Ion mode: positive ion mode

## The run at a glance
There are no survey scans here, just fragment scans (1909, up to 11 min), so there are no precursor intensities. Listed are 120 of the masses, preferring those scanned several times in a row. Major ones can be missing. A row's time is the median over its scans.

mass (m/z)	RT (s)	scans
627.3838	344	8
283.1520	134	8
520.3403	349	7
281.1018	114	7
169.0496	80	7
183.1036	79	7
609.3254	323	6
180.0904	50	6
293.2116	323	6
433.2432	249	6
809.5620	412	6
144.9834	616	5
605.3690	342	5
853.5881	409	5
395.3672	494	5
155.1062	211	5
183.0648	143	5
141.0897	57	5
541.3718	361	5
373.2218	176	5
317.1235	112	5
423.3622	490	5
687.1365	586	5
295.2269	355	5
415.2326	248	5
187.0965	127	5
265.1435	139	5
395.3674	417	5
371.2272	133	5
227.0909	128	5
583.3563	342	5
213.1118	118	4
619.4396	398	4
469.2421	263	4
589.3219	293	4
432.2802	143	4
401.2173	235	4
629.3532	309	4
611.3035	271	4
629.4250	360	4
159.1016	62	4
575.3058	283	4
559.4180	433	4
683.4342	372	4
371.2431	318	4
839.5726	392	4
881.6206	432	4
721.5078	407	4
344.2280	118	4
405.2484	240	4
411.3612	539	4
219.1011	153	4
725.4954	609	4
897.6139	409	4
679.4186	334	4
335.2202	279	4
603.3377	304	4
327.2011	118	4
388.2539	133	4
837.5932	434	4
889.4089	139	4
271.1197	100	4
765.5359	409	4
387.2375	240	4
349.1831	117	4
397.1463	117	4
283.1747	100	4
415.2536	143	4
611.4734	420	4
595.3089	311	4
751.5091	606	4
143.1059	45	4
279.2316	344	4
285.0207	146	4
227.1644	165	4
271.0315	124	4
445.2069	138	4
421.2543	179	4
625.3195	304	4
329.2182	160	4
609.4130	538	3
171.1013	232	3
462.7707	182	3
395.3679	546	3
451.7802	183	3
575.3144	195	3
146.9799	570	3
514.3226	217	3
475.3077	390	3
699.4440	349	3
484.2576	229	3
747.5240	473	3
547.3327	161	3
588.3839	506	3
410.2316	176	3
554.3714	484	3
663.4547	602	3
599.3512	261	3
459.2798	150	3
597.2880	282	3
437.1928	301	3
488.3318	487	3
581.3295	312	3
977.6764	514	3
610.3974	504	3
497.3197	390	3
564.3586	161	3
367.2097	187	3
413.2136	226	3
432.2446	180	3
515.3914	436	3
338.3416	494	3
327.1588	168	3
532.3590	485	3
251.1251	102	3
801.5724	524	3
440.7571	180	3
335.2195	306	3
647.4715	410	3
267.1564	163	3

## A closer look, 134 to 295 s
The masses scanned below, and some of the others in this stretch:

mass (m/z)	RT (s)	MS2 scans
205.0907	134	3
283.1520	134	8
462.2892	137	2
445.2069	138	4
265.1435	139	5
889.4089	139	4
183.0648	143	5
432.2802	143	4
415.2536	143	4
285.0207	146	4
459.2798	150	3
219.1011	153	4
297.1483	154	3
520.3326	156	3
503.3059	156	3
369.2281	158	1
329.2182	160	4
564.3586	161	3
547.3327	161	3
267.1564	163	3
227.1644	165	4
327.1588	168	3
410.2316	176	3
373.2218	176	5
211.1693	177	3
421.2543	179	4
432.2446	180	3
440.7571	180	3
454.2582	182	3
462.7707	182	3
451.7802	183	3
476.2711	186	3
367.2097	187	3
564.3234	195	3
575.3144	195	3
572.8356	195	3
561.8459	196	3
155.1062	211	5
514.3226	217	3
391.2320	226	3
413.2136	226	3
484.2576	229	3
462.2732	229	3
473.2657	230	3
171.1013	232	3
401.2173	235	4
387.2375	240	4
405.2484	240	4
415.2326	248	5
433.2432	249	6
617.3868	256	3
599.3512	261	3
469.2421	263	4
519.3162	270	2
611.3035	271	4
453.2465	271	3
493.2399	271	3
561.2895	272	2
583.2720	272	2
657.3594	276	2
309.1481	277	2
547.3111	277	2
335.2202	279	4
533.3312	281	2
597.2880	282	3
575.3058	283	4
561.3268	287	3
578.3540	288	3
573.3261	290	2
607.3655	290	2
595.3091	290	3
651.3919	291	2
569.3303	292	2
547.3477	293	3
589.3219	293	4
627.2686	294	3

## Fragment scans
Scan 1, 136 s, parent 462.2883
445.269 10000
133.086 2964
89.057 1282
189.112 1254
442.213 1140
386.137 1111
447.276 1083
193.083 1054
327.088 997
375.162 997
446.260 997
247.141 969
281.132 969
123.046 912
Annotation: Ion formula probably C19H44NO11+. This scan alone may not settle the call.

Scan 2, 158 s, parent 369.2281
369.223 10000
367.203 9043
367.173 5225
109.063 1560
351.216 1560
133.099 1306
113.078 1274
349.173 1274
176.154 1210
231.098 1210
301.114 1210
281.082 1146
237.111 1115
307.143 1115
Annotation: Losses from the precursor: H2O to 351.216.

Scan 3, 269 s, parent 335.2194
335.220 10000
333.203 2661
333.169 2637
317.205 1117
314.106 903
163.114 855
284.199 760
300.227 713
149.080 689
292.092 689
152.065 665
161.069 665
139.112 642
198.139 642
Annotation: Ion formula probably C18H32NaO4+.

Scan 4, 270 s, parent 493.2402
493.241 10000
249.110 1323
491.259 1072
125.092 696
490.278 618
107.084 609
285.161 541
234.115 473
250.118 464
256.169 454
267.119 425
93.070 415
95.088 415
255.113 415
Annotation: Small ions: 93.070 C7H9+.

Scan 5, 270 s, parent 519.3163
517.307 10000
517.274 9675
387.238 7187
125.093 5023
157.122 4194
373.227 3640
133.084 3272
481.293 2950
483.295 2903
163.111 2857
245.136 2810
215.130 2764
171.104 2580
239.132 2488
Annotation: Losses from the precursor: 2 H2O to 483.295. Small ions: 157.122 C9H17O2+.

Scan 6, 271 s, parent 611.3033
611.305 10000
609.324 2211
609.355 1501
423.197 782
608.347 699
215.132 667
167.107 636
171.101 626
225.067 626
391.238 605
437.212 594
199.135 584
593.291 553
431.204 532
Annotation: Losses from the precursor: H2O to 593.291. Small ions: 171.101 C9H15O3+.

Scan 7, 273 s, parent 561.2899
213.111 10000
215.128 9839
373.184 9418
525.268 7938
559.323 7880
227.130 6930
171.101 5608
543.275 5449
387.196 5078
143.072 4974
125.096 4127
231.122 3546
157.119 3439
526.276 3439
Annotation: Losses from the precursor: 2 H2O to 525.268. Small ions: 125.096 C8H13O+.

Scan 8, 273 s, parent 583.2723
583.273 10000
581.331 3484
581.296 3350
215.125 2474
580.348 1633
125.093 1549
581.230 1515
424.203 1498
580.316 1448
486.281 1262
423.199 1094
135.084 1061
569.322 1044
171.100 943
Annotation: Ion formula probably C27H44NaO12+.

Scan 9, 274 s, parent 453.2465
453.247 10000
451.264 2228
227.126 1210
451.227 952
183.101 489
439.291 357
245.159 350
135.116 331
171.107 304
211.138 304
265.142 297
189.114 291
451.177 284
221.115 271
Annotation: The ion at 227.126 would be the monomer if this is a proton-bound dimer. Small ions: 135.116 C10H15+.

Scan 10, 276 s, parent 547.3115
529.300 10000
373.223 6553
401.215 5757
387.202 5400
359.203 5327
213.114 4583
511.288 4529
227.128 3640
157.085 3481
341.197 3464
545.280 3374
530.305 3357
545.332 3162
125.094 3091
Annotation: Losses from the precursor: H2O to 529.300, 2 H2O to 511.288.

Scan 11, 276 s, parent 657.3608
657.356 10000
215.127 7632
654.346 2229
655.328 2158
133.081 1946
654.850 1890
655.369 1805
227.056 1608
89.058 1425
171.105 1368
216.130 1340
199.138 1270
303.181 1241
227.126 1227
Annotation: Ion formula probably C35H54NaO10+. This scan alone may not settle the call.

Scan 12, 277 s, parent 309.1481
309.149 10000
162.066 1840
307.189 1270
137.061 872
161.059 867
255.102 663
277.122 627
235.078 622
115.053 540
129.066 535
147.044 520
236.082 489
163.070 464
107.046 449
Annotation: Composition C20H21O3+; not identified further. This scan alone may not settle the call.

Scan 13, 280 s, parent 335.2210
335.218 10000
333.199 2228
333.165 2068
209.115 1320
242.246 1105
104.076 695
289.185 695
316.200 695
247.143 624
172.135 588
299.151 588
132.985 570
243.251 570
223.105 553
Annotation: No confident match or formula.

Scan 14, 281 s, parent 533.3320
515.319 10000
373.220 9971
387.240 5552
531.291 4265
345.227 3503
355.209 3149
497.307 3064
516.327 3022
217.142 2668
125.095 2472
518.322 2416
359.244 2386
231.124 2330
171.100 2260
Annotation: Ion formula probably C27H49O10+. This spectrum alone may not be enough to confirm it.

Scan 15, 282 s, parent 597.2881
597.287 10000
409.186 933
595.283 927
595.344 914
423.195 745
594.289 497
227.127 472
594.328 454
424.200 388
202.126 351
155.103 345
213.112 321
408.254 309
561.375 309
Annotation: Ion formula probably C28H46NaO12+. This scan alone may not settle the call.

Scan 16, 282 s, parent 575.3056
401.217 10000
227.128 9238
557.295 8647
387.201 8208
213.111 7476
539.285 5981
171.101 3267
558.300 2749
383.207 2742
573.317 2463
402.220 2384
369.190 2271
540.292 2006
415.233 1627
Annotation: Ion formula probably C28H47O12+.
Annotated peaks: 171.101 C9H15O3+; 213.111 C11H17O4+; 227.128 C12H19O4+; 369.190 C19H29O7+; 383.207 C20H31O7+ loss of C8H16O5; 387.201 C19H31O8+ loss of C9H16O4; 401.217 C20H33O8+ loss of C8H14O4; 415.233 C21H35O8+ loss of C7H12O4; 539.285 C28H43O10+ loss of 2 H2O; 540.292 C28H44O10+•; 557.295 C28H45O11+ loss of H2O

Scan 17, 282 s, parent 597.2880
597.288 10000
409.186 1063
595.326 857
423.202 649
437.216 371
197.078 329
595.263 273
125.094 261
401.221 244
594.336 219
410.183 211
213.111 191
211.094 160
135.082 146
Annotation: Ion formula probably C28H46NaO12+. This scan alone may not settle the call. Confidence 0.81.
Candidates for C28H46O12 [M+Na]+, with the chance of each: 0.10 COCC1OC(OCCc2ccc(OC)c(OC)c2)C(OC)C(OC2OC(C)C(OC)C(OC)C2OC)C1OC; 0.90 none of these
Annotated peaks: 125.094 C6H14NaO+; 197.078 C8H14NaO4+; 211.094 C9H16NaO4+; 213.111 C11H17O4+; 409.186 C21H29O8+; 423.202 C22H31O8+; 437.216 C23H33O8+; 597.288 precursor

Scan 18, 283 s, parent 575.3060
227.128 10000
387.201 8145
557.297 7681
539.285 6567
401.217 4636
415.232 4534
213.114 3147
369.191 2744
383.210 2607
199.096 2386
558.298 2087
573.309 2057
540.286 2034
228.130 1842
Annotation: Ion formula probably C28H47O12+.
Annotated peaks: 199.096 C10H15O4+; 227.128 C12H19O4+; 369.191 C19H29O7+; 387.201 C19H31O8+ loss of C9H16O4; 401.217 C20H33O8+ loss of C8H14O4; 415.232 C21H35O8+ loss of C7H12O4; 539.285 C28H43O10+ loss of 2 H2O

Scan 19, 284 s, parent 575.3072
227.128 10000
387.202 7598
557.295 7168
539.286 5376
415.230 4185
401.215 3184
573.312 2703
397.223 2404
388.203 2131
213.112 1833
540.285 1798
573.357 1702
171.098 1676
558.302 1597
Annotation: Ion formula probably C28H47O12+.
Annotated peaks: 213.112 C11H17O4+; 227.128 C12H19O4+; 387.202 C19H31O8+ loss of C9H16O4; 401.215 C20H33O8+ loss of C8H14O4; 415.230 C21H35O8+ loss of C7H12O4; 539.286 C28H43O10+ loss of 2 H2O; 557.295 C28H45O11+ loss of H2O; 558.302 C28H46O11+•

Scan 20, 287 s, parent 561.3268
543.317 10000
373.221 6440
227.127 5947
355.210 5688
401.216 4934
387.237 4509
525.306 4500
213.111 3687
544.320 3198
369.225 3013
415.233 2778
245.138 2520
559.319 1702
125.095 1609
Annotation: Ion formula probably C28H49O11+.
Annotated peaks: 125.095 C8H13O+; 213.111 C11H17O4+; 227.127 C12H19O4+; 245.138 C12H21O5+; 355.210 C19H31O6+; 369.225 C20H33O6+ loss of C8H16O5; 373.221 C19H33O7+ loss of C9H16O4; 387.237 C20H35O7+ loss of C8H14O4; 401.216 C20H33O8+ loss of C8H16O3; 415.233 C21H35O8+ loss of C7H14O3; 525.306 C28H45O9+ loss of 2 H2O; 543.317 C28H47O10+ loss of H2O

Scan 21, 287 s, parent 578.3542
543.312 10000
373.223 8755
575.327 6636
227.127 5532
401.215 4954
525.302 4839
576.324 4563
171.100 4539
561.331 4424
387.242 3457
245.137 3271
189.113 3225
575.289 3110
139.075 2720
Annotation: Ion formula probably C28H52NO11+. This ion alone may not settle the call.

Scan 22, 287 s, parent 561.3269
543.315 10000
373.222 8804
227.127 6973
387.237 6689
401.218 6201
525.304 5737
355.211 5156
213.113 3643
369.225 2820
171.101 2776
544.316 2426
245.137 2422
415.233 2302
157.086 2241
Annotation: Ion formula probably C28H49O11+.
Annotated peaks: 157.086 C8H13O3+; 171.101 C9H15O3+; 227.127 C12H19O4+; 245.137 C12H21O5+; 355.211 C19H31O6+; 369.225 C20H33O6+ loss of C8H16O5; 373.222 C19H33O7+ loss of C9H16O4; 387.237 C20H35O7+ loss of C8H14O4; 401.218 C20H33O8+ loss of C8H16O3; 415.233 C21H35O8+ loss of C7H14O3; 525.304 C28H45O9+ loss of 2 H2O; 543.315 C28H47O10+ loss of H2O

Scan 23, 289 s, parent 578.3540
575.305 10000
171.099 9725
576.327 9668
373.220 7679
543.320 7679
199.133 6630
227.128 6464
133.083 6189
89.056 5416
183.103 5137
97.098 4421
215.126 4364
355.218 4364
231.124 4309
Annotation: Composition C28H52NO11+; not identified further. This scan alone may not settle the call.

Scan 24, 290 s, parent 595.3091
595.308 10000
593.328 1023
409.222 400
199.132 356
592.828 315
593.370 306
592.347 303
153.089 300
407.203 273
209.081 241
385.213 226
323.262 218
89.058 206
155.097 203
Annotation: Ion formula probably C29H48NaO11+. This ion alone may not settle the call.

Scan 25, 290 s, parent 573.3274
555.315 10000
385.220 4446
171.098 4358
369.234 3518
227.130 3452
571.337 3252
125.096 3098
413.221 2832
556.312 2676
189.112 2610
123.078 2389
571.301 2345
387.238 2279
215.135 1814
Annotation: Ion formula probably C29H49O11+. This ion alone may not settle the call.

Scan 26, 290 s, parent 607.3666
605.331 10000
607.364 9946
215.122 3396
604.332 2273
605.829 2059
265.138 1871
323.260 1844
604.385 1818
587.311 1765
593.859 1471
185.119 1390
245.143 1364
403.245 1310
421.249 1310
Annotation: Ion formula probably C28H56NaO12+. This ion alone may not settle the call. Much of the strong signal is not assigned to this ion.

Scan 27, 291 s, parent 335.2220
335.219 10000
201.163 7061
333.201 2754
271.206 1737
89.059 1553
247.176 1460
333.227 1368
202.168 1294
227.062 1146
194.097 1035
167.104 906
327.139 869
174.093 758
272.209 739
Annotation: Losses from the precursor: CH2O2 + H2O to 271.206. Small ions: 89.059 C4H9O2+.

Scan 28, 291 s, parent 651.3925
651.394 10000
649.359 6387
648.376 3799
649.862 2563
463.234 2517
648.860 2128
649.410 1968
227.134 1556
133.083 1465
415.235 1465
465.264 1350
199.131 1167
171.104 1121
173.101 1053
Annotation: Ion formula probably C36H59O8S+. This scan alone may not settle the call.

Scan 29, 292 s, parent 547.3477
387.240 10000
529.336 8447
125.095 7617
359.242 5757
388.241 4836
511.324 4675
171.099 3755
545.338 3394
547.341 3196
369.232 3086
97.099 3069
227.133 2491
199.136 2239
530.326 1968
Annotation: Composition C28H51O10+; not identified further. This scan alone may not settle the call.

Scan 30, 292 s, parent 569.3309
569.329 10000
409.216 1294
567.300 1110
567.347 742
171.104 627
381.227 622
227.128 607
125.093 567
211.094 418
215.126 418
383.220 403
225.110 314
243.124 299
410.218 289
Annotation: Ion formula probably C30H49O10+. This scan alone may not settle the call.

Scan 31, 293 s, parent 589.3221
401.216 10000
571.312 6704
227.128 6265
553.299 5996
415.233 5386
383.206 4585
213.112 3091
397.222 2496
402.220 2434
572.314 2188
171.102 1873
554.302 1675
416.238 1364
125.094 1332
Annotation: Ion formula probably C29H49O12+.
Annotated peaks: 171.102 C9H15O3+; 213.112 C11H17O4+; 227.128 C12H19O4+; 383.206 C20H31O7+; 397.222 C21H33O7+ loss of C8H16O5; 401.216 C20H33O8+ loss of C9H16O4; 415.233 C21H35O8+ loss of C8H14O4; 553.299 C29H45O10+ loss of 2 H2O; 571.312 C29H47O11+ loss of H2O

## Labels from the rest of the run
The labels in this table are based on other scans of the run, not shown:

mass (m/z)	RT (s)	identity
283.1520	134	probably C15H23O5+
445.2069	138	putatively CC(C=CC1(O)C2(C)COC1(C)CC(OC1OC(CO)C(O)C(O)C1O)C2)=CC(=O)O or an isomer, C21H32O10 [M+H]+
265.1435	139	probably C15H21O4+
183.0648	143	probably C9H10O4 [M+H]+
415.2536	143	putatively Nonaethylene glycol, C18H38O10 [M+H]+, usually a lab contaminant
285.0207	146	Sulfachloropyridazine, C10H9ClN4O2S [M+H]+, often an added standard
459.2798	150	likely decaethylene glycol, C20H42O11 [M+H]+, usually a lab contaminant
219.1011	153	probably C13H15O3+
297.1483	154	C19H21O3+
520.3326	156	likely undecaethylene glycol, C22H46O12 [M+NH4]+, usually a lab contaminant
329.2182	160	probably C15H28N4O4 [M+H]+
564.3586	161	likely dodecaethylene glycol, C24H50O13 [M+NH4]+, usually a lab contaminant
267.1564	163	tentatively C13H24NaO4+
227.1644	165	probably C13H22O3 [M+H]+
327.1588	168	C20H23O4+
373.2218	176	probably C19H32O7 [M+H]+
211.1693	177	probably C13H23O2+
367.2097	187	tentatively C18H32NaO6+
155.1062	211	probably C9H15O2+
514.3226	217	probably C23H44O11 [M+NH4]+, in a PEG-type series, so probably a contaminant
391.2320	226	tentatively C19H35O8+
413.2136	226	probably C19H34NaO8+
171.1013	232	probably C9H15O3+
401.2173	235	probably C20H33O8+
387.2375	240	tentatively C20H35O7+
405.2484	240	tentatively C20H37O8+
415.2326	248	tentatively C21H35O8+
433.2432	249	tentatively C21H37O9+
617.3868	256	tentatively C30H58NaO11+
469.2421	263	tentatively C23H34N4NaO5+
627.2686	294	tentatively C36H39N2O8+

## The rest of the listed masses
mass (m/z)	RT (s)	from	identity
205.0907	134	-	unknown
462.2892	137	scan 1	tentatively C19H44NO11+
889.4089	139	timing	probably [2M+H]+ of the molecule that gives 445.2069 (C21H32O10)
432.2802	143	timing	probably [M+NH4]+ of the molecule that gives 415.2536 (putatively Nonaethylene glycol), usually a lab contaminant
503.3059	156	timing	probably [M+H]+ of the molecule that gives 520.3326 (likely undecaethylene glycol), usually a lab contaminant
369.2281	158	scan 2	unknown
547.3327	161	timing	probably [M+H]+ of the molecule that gives 564.3586 (likely dodecaethylene glycol), usually a lab contaminant
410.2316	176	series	likely a PEG-type polymer or detergent, one of a series 44.026 Da apart in neutral mass
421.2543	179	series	likely a PEG-type polymer or detergent, one of a series 44.026 Da apart in neutral mass
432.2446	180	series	likely a PEG-type polymer or detergent, one of a series 44.026 Da apart in neutral mass
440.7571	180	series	likely a PEG-type polymer or detergent, one of a series 44.026 Da apart in neutral mass
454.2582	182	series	likely a PEG-type polymer or detergent, one of a series 44.026 Da apart in neutral mass
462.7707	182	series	likely a PEG-type polymer or detergent, one of a series 44.026 Da apart in neutral mass
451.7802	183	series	likely a PEG-type polymer or detergent, one of a series 44.026 Da apart in neutral mass
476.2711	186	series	likely a PEG-type polymer or detergent, one of a series 44.026 Da apart in neutral mass
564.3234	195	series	likely a PEG-type polymer or detergent, one of a series 44.026 Da apart in neutral mass
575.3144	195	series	likely a PEG-type polymer or detergent, one of a series 44.026 Da apart in neutral mass
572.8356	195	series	likely a PEG-type polymer or detergent, one of a series 44.026 Da apart in neutral mass
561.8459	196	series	likely a PEG-type polymer or detergent, one of a series 44.026 Da apart in neutral mass
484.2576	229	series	likely a PEG-type polymer or detergent, one of a series 44.026 Da apart in neutral mass
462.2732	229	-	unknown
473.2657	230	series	likely a PEG-type polymer or detergent, one of a series 44.026 Da apart in neutral mass
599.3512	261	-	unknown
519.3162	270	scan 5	unknown
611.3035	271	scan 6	unknown
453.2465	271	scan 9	unknown
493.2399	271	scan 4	unknown
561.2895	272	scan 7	unknown
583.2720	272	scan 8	tentatively C27H44NaO12+
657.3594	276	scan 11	tentatively C35H54NaO10+
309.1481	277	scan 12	probably C20H21O3+
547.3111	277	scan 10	unknown
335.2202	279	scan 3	tentatively C18H32NaO4+
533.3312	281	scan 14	tentatively C27H49O10+
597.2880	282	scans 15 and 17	tentatively C28H46NaO12+
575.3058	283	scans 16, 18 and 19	tentatively C28H47O12+
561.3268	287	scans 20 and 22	tentatively C28H49O11+
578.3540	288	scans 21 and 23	tentatively C28H52NO11+
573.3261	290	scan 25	tentatively C29H49O11+
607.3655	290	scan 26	tentatively C28H56NaO12+ (the spectrum may be mixed)
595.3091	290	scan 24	tentatively C29H48NaO11+
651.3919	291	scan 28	tentatively C36H59O8S+
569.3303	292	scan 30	tentatively C30H49O10+
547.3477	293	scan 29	probably C28H51O10+
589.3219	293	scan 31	tentatively C29H49O12+

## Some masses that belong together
- At 138 s, 2 masses probably come from one molecule, putatively CC(C=CC1(O)C2(C)COC1(C)CC(OC1OC(CO)C(O)C(O)C1O)C2)=CC(=O)O or an isomer (C21H32O10): 445.2069 [M+H]+ and 889.4089 [2M+H]+.
- At 143 s, 2 masses probably come from one molecule, putatively Nonaethylene glycol (C18H38O10), usually a lab contaminant: 415.2536 [M+H]+ and 432.2802 [M+NH4]+.
- At 156 s, 2 masses probably come from one molecule, likely undecaethylene glycol (C22H46O12), usually a lab contaminant: 520.3326 [M+NH4]+ and 503.3059 [M+H]+.
- At 161 s, 2 masses probably come from one molecule, likely dodecaethylene glycol (C24H50O13), usually a lab contaminant: 564.3586 [M+NH4]+ and 547.3327 [M+H]+.